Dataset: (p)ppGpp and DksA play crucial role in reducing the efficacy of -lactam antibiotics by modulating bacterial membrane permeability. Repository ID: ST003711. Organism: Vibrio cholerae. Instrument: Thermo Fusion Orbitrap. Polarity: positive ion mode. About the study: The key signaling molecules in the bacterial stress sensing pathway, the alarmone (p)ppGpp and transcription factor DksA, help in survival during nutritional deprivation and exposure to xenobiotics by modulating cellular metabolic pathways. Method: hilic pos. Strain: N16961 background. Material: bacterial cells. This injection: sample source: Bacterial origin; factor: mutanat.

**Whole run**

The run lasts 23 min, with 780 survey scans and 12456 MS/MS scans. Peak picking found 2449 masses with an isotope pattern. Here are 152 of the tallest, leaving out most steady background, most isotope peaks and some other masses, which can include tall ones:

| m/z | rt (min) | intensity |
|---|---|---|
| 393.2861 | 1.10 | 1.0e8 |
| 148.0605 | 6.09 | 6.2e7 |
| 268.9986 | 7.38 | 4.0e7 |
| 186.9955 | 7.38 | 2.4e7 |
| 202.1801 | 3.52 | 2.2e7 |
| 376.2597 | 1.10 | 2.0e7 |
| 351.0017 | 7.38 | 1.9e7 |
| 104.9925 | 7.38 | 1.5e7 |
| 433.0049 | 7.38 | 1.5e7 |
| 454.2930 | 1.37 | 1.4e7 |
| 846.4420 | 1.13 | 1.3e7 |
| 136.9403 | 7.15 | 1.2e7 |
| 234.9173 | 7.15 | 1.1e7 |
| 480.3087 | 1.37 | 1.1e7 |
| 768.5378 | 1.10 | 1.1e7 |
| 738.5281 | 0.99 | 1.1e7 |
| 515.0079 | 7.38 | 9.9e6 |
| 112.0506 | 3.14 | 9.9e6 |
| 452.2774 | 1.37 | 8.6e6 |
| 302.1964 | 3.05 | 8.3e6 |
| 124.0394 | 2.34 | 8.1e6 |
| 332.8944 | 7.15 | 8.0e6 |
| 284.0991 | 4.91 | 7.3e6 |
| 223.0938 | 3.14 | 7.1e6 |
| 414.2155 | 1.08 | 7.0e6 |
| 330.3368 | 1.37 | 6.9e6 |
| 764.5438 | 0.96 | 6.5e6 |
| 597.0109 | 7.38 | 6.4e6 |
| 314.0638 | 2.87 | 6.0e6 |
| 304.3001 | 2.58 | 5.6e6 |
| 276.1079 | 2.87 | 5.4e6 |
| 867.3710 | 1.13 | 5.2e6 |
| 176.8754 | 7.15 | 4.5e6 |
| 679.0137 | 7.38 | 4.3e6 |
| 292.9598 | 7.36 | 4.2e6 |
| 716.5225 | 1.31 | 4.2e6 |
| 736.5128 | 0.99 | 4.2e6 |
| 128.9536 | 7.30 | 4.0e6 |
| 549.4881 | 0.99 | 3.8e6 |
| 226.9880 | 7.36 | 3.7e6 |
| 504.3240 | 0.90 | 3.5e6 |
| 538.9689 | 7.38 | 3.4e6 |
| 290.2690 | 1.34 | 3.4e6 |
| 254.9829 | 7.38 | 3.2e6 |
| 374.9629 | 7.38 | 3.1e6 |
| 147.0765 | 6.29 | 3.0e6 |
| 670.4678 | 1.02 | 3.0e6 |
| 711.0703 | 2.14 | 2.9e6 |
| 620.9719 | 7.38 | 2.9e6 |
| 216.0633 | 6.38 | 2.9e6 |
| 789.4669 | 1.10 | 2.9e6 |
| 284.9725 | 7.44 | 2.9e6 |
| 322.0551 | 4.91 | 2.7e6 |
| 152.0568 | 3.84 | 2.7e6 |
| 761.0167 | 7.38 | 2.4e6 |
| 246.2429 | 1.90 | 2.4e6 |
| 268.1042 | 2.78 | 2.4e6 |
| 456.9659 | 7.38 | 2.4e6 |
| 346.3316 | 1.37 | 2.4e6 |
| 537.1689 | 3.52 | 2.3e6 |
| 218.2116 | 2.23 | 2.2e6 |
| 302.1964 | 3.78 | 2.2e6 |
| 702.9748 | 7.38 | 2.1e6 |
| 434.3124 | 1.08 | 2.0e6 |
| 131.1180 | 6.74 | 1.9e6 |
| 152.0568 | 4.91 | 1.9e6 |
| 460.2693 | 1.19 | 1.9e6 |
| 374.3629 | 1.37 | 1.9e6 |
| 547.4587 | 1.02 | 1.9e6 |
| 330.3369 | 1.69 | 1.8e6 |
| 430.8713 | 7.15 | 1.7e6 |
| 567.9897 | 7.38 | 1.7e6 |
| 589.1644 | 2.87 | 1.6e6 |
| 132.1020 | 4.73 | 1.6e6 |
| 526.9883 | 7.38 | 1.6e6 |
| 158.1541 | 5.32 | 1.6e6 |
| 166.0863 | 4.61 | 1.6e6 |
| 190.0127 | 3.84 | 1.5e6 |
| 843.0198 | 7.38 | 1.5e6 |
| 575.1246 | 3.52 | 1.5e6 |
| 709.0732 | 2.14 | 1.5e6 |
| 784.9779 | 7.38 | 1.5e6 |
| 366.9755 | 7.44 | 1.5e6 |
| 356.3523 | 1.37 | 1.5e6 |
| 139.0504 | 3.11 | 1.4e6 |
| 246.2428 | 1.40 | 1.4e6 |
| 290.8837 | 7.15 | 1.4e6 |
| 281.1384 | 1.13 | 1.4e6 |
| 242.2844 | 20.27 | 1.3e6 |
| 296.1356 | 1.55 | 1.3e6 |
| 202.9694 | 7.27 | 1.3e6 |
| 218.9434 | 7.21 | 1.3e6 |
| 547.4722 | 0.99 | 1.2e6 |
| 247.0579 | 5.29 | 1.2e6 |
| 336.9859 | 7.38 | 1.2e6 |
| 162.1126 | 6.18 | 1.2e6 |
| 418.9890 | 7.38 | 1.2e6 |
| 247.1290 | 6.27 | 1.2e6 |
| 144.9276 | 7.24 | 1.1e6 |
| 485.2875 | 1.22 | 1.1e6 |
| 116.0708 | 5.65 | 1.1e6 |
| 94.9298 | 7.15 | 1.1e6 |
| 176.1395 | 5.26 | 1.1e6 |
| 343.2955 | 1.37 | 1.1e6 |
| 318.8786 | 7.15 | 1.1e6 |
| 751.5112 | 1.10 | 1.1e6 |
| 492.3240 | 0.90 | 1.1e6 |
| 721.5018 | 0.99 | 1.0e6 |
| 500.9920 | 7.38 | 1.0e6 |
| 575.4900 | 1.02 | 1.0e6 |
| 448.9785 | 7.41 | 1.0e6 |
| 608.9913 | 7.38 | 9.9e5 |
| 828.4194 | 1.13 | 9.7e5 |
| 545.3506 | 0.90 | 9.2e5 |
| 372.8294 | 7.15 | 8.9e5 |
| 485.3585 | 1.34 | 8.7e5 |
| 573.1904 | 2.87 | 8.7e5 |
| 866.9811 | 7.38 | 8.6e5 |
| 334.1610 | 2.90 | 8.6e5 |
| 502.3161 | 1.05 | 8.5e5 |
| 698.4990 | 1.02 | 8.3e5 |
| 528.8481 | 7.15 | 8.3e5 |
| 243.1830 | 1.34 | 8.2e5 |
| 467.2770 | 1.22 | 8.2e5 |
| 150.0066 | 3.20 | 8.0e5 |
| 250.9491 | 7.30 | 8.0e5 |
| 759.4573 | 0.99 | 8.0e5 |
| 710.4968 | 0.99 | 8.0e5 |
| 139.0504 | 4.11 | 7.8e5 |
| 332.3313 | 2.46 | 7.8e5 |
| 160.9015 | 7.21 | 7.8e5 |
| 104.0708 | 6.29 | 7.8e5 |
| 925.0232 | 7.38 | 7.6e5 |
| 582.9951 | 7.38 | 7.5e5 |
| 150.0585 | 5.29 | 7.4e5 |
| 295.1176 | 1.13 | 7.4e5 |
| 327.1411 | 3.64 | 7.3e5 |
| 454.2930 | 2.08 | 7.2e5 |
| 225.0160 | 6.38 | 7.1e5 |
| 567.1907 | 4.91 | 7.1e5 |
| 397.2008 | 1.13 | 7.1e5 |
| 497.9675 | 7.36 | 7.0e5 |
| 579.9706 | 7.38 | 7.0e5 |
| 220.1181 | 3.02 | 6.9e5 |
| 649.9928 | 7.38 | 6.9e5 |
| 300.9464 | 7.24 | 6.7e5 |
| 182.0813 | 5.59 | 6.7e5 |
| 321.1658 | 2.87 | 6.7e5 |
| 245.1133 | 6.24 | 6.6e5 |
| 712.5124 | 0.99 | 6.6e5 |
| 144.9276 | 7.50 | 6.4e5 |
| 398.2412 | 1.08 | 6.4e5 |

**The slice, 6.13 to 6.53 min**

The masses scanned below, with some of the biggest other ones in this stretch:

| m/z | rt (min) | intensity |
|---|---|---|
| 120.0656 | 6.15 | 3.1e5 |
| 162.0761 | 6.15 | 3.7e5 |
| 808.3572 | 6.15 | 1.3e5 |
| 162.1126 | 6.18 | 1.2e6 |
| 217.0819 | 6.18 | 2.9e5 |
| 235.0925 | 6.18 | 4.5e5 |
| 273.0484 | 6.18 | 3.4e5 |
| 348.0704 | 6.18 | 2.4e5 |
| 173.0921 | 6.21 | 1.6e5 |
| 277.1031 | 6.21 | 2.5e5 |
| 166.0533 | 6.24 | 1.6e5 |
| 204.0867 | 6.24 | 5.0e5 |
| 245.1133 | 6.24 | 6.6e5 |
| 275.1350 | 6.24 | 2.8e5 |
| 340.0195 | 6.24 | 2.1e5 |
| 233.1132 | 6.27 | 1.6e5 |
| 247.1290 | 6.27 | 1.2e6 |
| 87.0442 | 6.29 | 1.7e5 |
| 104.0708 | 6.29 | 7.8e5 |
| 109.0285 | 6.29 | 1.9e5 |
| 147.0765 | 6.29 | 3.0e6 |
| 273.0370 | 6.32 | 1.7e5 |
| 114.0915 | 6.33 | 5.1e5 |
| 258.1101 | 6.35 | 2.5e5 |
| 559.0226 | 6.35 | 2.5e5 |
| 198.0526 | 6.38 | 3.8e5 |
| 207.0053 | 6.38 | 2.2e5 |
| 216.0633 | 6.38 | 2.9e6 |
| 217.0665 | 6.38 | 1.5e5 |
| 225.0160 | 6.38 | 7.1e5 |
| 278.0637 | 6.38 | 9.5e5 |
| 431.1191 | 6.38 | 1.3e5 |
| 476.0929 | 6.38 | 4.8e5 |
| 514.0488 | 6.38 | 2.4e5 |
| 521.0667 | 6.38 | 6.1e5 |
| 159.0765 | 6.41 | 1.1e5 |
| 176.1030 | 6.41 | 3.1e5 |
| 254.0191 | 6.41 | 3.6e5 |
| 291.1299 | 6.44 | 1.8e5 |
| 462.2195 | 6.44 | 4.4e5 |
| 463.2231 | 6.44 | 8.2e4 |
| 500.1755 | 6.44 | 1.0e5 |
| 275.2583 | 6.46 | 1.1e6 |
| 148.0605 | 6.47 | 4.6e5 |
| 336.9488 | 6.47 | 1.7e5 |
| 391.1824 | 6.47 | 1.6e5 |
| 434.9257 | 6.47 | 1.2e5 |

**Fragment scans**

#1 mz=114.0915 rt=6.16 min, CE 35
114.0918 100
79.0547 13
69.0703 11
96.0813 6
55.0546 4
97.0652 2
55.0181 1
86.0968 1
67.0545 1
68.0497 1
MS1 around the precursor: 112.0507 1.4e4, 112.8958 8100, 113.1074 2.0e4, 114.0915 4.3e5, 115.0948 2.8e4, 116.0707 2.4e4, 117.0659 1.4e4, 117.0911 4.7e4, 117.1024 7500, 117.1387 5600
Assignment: Ion formula C6H12NO+; adduct and structure open. (p = 1.00).
Fragment ions:
114.0918 = C6H12NO+ (precursor)
97.0652 = C6H9O+
96.0813 = C6H10N+
86.0968 = C5H12N+
79.0547 = C6H7+
69.0703 = C5H9+
68.0497 = C4H6N+
67.0545 = C5H7+
55.0546 = C4H7+
55.0181 = C3H3O+

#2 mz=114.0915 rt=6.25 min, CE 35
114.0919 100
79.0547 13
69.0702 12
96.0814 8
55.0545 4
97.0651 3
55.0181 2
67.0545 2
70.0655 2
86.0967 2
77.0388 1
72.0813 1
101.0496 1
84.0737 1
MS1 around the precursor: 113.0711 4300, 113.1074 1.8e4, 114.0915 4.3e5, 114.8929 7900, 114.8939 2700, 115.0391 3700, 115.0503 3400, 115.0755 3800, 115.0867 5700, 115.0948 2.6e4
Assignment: Ion formula C6H12NO+; adduct and structure open. (p = 1.00).
Fragment ions:
114.0919 = C6H12NO+ (precursor)
97.0651 = C6H9O+
96.0814 = C6H10N+
86.0967 = C5H12N+
79.0547 = C6H7+
72.0813 = C4H10N+
70.0655 = C4H8N+
69.0702 = C5H9+
67.0545 = C5H7+
55.0545 = C4H7+
55.0181 = C3H3O+

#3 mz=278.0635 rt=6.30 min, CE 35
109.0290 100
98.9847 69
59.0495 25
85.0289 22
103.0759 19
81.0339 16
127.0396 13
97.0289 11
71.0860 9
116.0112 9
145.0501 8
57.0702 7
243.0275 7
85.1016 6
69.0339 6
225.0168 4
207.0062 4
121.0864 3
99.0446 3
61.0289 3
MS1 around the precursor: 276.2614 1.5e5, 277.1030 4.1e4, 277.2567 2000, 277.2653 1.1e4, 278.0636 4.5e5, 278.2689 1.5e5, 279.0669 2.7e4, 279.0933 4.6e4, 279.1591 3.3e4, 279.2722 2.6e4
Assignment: Likely formula C6H13O9P ([M+NH4]+, ion C6H17NO9P+). (p = 0.98).
Fragment ions:
243.0275 = C6H12O8P+
145.0501 = C6H9O4+
127.0396 = C6H7O3+
109.0290 = C6H5O2+
103.0759 = C5H11O2+
98.9847 = H4O4P+
97.0289 = C5H5O2+
85.1016 = C6H13+
85.0289 = C4H5O2+
81.0339 = C5H5O+
71.0860 = C5H11+
69.0339 = C4H5O+
59.0495 = C3H7O+
57.0702 = C4H9+
Chance of each structure for C6H13O9P [M+NH4]+:
0.45 Glucose 6-phosphate, O=P(O)(O)OCC1OC(O)C(O)C(O)C1O
0.55 none of these

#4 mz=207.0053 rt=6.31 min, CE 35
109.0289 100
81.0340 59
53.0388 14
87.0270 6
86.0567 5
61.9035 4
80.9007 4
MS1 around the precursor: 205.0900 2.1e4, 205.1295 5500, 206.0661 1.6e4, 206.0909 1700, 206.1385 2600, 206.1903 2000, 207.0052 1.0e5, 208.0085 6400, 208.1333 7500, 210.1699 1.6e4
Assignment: Ion formula probably C8H8KO4+. Another ion of the same compound would help confirm this. (p = 0.77).
Fragment ions:
109.0289 = C6H5O2+
81.0340 = C5H5O+
53.0388 = C4H5+

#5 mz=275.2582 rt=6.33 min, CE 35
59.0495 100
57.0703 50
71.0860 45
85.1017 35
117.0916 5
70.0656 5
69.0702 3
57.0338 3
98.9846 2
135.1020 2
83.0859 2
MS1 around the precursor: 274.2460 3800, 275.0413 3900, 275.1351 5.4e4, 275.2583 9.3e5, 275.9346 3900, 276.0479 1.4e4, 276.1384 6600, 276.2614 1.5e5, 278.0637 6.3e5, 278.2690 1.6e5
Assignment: Likely formula C16H34O3 ([M+H]+, ion C16H35O3+). (p = 0.98).
Fragment ions:
117.0916 = C6H13O2+
85.1017 = C6H13+
71.0860 = C5H11+
59.0495 = C3H7O+
57.0703 = C4H9+
Chance of each structure for C16H34O3 [M+H]+:
0.11 1-(1-decoxypropan-2-yloxy)propan-2-ol, CCCCCCCCCCOCC(C)OCC(C)O
0.08 CC(C)CCCC(C)CCOCC(C)OCC(C)O (in silico)
0.81 none of these

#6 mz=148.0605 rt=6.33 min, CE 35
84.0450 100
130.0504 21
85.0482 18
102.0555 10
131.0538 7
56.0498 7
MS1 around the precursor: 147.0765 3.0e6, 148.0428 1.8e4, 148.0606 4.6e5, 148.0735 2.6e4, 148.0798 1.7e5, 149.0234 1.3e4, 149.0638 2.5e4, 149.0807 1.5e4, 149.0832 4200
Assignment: C5H9NO4, seen as [M+H]+. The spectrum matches glutamic acid, NC(CCC(=O)O)C(=O)O (MSI level 2).
Fragment ions:
130.0504 = C5H8NO3+
102.0555 = C4H8NO2+
84.0450 = C4H6NO+
56.0498 = C3H6N+

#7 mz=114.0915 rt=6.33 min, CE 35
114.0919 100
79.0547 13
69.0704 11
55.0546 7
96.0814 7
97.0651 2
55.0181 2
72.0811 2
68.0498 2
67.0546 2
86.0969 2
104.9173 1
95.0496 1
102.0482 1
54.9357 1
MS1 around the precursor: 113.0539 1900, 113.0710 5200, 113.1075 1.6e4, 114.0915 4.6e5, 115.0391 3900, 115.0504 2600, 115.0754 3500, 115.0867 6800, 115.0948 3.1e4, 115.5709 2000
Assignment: Ion formula C6H12NO+; adduct and structure open. (p = 1.00).
Fragment ions:
114.0919 = C6H12NO+ (precursor)
97.0651 = C6H9O+
96.0814 = C6H10N+
86.0969 = C5H12N+
79.0547 = C6H7+
72.0811 = C4H10N+
69.0704 = C5H9+
68.0498 = C4H6N+
67.0546 = C5H7+
55.0546 = C4H7+
55.0181 = C3H3O+

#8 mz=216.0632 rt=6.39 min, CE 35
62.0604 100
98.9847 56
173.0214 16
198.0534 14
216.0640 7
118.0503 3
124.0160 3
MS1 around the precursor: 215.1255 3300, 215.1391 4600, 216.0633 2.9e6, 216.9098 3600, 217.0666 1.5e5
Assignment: [M+H]+ of C5H14NO6P, probably glycerol-3-phosphoethanolamine, NCCOP(=O)(O)OCC(O)CO. (p = 0.87).
Fragment ions:
216.0640 = C5H15NO6P+ (precursor)
198.0534 = C5H13NO5P+
173.0214 = C3H10O6P+
98.9847 = H4O4P+
62.0604 = C2H8NO+
Chance of each structure for C5H14NO6P [M+H]+:
0.87 glycerol-3-phosphoethanolamine, NCCOP(=O)(O)OCC(O)CO
0.13 none of these

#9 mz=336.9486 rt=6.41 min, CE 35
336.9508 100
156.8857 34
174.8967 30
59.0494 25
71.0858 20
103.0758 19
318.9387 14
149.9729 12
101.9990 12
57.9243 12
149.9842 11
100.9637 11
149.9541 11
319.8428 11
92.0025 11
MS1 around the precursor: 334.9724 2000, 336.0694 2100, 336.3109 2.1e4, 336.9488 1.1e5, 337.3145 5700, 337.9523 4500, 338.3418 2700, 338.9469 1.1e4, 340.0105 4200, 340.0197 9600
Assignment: Reads as inorganic or metal-containing ion. (p = 0.65)

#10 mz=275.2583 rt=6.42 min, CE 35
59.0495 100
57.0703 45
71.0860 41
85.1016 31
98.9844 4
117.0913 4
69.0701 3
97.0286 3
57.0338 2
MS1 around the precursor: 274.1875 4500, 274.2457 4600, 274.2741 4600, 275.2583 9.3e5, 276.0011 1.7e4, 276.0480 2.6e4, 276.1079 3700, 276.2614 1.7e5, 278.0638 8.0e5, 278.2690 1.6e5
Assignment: Likely formula C16H34O3 ([M+H]+, ion C16H35O3+). (p = 0.99).
Fragment ions:
85.1016 = C6H13+
71.0860 = C5H11+
59.0495 = C3H7O+
57.0703 = C4H9+
Chance of each structure for C16H34O3 [M+H]+:
0.11 1-(1-decoxypropan-2-yloxy)propan-2-ol, CCCCCCCCCCOCC(C)OCC(C)O
0.08 CC(C)CCCC(C)CCOCC(C)OCC(C)O (in silico)
0.81 none of these

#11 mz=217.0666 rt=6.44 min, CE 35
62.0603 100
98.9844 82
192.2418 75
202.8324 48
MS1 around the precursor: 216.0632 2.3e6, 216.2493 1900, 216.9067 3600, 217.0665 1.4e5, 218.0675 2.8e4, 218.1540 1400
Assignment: [M+H]+ of C5H14NO6P, probably glycerol-3-phosphoethanolamine, NCCOP(=O)(O)OCC(O)CO. (p = 0.81) Likely class: Glycerophospholipids. The selected precursor is its M+1 isotope peak.

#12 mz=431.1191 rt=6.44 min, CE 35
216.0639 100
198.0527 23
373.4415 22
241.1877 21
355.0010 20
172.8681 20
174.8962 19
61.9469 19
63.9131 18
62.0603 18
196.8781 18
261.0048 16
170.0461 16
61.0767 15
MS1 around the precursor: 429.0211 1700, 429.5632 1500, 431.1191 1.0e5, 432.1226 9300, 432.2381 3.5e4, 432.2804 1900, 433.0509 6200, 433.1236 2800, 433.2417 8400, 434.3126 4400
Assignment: Elutes with scan 8, and the two masses fit one molecule, C5H14NO6P, as [M+H]+ there and [2M+H]+ here. [2M+H]+ of C5H14NO6P, probably glycerol-3-phosphoethanolamine, NCCOP(=O)(O)OCC(O)CO. Another ion of the same compound would help confirm this. (p = 0.78).
Fragment ions:
216.0639 = C5H15NO6P+
198.0527 = C5H13NO5P+
170.0461 = C7H8NO4+
62.0603 = C2H8NO+
61.0767 = C2H9N2+

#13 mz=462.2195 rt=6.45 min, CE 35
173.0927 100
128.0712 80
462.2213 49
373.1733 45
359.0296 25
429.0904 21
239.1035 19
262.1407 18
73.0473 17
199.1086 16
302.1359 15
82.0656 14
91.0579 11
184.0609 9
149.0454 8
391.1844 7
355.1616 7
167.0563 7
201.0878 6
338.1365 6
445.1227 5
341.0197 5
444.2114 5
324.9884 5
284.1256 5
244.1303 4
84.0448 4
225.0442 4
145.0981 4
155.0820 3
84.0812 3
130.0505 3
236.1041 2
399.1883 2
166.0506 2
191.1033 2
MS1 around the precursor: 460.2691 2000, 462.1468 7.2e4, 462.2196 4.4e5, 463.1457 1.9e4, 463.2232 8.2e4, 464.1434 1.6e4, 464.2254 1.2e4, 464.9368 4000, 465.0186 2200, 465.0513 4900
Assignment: Tentatively Ala-gamma-Glu-meso-Dap-Ala, CC(N)C(=O)NC(CCC(=O)NC(CCCC(N)C(=O)O)C(=O)NC(C)C(=O)O)C(=O)O or a related isomer (C18H31N5O9, [M+H]+). (p = 0.68).
Fragment ions:
462.2213 = C18H32N5O9+ (precursor)
444.2114 = C18H30N5O8+
391.1844 = C15H27N4O8+
373.1733 = C15H25N4O7+
355.1616 = C15H23N4O6+
338.1365 = C15H20N3O6+
302.1359 = C12H20N3O6+
284.1256 = C12H18N3O5+
262.1407 = C10H20N3O5+
244.1303 = C10H18N3O4+
239.1035 = C11H15N2O4+
201.0878 = C8H13N2O4+
199.1086 = C9H15N2O3+
184.0609 = C8H10NO4+
173.0927 = C7H13N2O3+
149.0454 = C5H9O5+
128.0712 = C6H10NO2+
82.0656 = C5H8N+

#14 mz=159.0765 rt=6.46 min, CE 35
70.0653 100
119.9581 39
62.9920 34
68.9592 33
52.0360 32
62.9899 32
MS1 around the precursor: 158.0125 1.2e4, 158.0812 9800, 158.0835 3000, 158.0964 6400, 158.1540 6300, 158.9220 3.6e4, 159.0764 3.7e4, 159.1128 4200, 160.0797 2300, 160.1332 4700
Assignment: Ion formula probably C6H11N2O3+. Some main peaks are unassigned, so the spectrum may be mixed. The spectrum may be mixed.

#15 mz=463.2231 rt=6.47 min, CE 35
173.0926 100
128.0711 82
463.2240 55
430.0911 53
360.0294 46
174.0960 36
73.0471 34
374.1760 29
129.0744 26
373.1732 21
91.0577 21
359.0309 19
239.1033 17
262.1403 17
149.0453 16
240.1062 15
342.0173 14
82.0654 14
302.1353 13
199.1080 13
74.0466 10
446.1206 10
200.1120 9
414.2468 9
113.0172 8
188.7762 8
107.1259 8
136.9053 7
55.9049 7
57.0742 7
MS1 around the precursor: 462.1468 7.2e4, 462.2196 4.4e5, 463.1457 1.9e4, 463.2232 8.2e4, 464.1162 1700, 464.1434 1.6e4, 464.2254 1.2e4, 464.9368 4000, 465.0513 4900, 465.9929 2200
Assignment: Tentatively Ala-gamma-Glu-meso-Dap-Ala, CC(N)C(=O)NC(CCC(=O)NC(CCCC(N)C(=O)O)C(=O)NC(C)C(=O)O)C(=O)O or a related isomer (C18H31N5O9, [M+H]+). The selected precursor is its M+1 isotope peak. (p = 0.62)

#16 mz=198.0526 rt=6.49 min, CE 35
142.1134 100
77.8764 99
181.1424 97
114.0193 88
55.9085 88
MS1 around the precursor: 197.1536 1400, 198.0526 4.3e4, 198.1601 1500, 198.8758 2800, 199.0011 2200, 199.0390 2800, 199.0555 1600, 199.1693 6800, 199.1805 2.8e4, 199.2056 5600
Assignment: Ion formula probably C5H13NO5P+. Another ion of the same compound would help confirm this. Some main peaks are unassigned, so the spectrum may be mixed.

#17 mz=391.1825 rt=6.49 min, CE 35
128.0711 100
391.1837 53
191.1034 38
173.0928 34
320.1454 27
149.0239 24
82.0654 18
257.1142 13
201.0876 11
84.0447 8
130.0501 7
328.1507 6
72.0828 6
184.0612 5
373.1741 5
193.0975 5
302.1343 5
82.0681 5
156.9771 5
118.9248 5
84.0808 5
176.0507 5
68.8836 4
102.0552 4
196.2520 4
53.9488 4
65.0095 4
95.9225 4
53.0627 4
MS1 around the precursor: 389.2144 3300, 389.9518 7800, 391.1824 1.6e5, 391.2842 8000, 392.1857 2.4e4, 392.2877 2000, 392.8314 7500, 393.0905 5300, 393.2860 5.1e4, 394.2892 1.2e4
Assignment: Tentatively alanyl-gamma-glutamyl-meso-diaminopimelic acid, CC(N)C(=O)NC(CCC(=O)NC(CCCC(N)C(=O)O)C(=O)O)C(=O)O or a related isomer (C15H26N4O8, [M+H]+). (p = 0.62).
Fragment ions:
391.1837 = C15H27N4O8+ (precursor)
373.1741 = C15H25N4O7+
328.1507 = C14H22N3O6+
257.1142 = C11H17N2O5+
201.0876 = C8H13N2O4+
193.0975 = C10H13N2O2+
191.1034 = C7H15N2O4+
184.0612 = C8H10NO4+
173.0928 = C7H13N2O3+
149.0239 = C8H5O3+
130.0501 = C5H8NO3+
128.0711 = C6H10NO2+
102.0552 = C4H8NO2+
84.0808 = C5H10N+
84.0447 = C4H6NO+
82.0654 = C5H8N+

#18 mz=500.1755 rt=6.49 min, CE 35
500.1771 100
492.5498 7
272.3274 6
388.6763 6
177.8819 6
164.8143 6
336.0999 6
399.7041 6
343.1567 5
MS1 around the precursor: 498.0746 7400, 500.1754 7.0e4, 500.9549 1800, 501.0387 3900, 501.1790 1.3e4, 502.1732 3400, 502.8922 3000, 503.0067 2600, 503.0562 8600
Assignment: Comes out with scan 13, and together they fit one molecule, C18H31N5O9, as [M+H]+ there and [M+K]+ here. The ion is then C18H31KN5O9+.

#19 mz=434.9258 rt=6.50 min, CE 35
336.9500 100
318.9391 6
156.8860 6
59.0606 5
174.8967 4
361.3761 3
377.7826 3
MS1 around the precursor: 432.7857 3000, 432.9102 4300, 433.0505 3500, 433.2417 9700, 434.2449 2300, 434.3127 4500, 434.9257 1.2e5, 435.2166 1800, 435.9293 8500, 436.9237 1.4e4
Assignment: Reads as inorganic or metal-containing ion. (p = 0.80)

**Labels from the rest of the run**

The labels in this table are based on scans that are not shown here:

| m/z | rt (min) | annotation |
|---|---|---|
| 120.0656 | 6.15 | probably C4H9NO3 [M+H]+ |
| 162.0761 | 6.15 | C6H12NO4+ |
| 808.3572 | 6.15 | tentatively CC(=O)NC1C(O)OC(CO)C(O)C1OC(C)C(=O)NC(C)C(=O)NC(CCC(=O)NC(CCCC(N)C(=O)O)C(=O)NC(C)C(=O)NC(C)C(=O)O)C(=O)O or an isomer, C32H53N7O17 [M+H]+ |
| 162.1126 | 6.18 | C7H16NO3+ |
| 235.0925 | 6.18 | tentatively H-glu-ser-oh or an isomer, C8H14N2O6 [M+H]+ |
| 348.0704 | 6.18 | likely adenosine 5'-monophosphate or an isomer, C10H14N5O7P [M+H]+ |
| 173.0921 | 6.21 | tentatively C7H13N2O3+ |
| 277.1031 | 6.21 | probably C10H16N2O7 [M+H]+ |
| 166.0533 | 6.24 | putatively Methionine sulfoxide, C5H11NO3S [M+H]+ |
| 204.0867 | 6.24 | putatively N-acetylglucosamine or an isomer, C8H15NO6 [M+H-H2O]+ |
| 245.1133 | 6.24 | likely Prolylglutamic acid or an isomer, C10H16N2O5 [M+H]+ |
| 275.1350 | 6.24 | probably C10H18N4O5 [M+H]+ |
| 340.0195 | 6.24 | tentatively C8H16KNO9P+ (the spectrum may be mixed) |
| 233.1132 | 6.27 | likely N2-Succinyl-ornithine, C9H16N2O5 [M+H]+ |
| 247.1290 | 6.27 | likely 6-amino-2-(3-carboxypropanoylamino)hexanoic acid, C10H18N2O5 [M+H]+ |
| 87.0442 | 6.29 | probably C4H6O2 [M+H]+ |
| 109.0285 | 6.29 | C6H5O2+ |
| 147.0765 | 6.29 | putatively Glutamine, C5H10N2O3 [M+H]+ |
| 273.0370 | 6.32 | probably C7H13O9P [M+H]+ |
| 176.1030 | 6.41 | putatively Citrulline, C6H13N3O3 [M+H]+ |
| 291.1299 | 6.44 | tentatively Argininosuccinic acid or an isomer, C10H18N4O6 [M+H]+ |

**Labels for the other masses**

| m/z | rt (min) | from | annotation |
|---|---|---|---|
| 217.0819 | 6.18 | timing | probably [M+H-H2O]+ of the molecule that gives 235.0925 (tentatively H-glu-ser-oh or an isomer) |
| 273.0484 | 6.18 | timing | probably [M+K]+ of the molecule that gives 235.0925 (tentatively H-glu-ser-oh or an isomer) |
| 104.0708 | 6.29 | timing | probably [M+NH4]+ of the molecule that gives 87.0442 (C4H6O2) |
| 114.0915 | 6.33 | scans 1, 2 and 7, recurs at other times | C6H12NO+ (perhaps background, or a peak's tail) |
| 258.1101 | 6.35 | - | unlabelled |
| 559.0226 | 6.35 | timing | probably [2M+K]+ of the molecule that gives 278.0637 (C6H13O9P) |
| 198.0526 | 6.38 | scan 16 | tentatively C5H13NO5P+ (the spectrum may be mixed) |
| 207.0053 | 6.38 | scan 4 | tentatively C8H8KO4+ |
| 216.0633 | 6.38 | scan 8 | likely glycerol-3-phosphoethanolamine, C5H14NO6P [M+H]+ |
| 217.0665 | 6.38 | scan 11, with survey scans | probably an isotope peak of 216.0633 |
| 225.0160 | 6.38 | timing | probably [M+H-2H2O]+ of the molecule that gives 278.0637 (C6H13O9P) |
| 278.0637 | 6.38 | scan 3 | probably C6H13O9P [M+NH4]+ |
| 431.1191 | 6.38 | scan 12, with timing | probably [2M+H]+ of the molecule that gives 216.0633 (likely glycerol-3-phosphoethanolamine) |
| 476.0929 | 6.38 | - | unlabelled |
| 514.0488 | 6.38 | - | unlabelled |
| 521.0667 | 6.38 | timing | probably [2M+H]+ of the molecule that gives 278.0637 (C6H13O9P) |
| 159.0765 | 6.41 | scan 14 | tentatively C6H11N2O3+ (the spectrum may be mixed) |
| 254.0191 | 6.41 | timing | probably [M+K]+ of the molecule that gives 216.0633 (likely glycerol-3-phosphoethanolamine) |
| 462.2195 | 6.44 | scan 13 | tentatively Ala-gamma-Glu-meso-Dap-Ala or an isomer, C18H31N5O9 [M+H]+ |
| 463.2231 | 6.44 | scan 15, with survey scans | probably an isotope peak of 462.2195 |
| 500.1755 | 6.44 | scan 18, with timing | probably [M+K]+ of the molecule that gives 462.2195 (tentatively Ala-gamma-Glu-meso-Dap-Ala or an isomer) |
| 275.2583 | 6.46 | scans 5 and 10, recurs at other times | probably C16H34O3 [M+H]+ (perhaps background, or a peak's tail) |
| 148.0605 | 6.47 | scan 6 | putatively glutamic acid, C5H9NO4 [M+H]+ |
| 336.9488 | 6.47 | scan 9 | probably an inorganic or metal-containing ion |
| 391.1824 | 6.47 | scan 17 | tentatively alanyl-gamma-glutamyl-meso-diaminopimelic acid or an isomer, C15H26N4O8 [M+H]+ |
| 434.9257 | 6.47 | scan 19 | probably an inorganic or metal-containing ion |

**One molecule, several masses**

- At 6.18 min, 3 masses probably come from one molecule, tentatively H-glu-ser-oh or an isomer (C8H14N2O6): 235.0925 [M+H]+, 273.0484 [M+K]+ and 217.0819 [M+H-H2O]+.
- At 6.29 min, 2 masses probably come from one molecule, C4H6O2: 87.0442 [M+H]+ and 104.0708 [M+NH4]+.
- At 6.38 min, 3 masses probably come from one molecule, likely glycerol-3-phosphoethanolamine (C5H14NO6P): 216.0633 [M+H]+, 254.0191 [M+K]+ and 431.1191 [2M+H]+.
- At 6.38 min, 4 masses probably come from one molecule, C6H13O9P: 278.0637 [M+NH4]+, 225.0160 [M+H-2H2O]+, 521.0667 [2M+H]+ and 559.0226 [2M+K]+.
- At 6.44 min, 2 masses probably come from one molecule, tentatively Ala-gamma-Glu-meso-Dap-Ala or an isomer (C18H31N5O9): 462.2195 [M+H]+ and 500.1755 [M+K]+.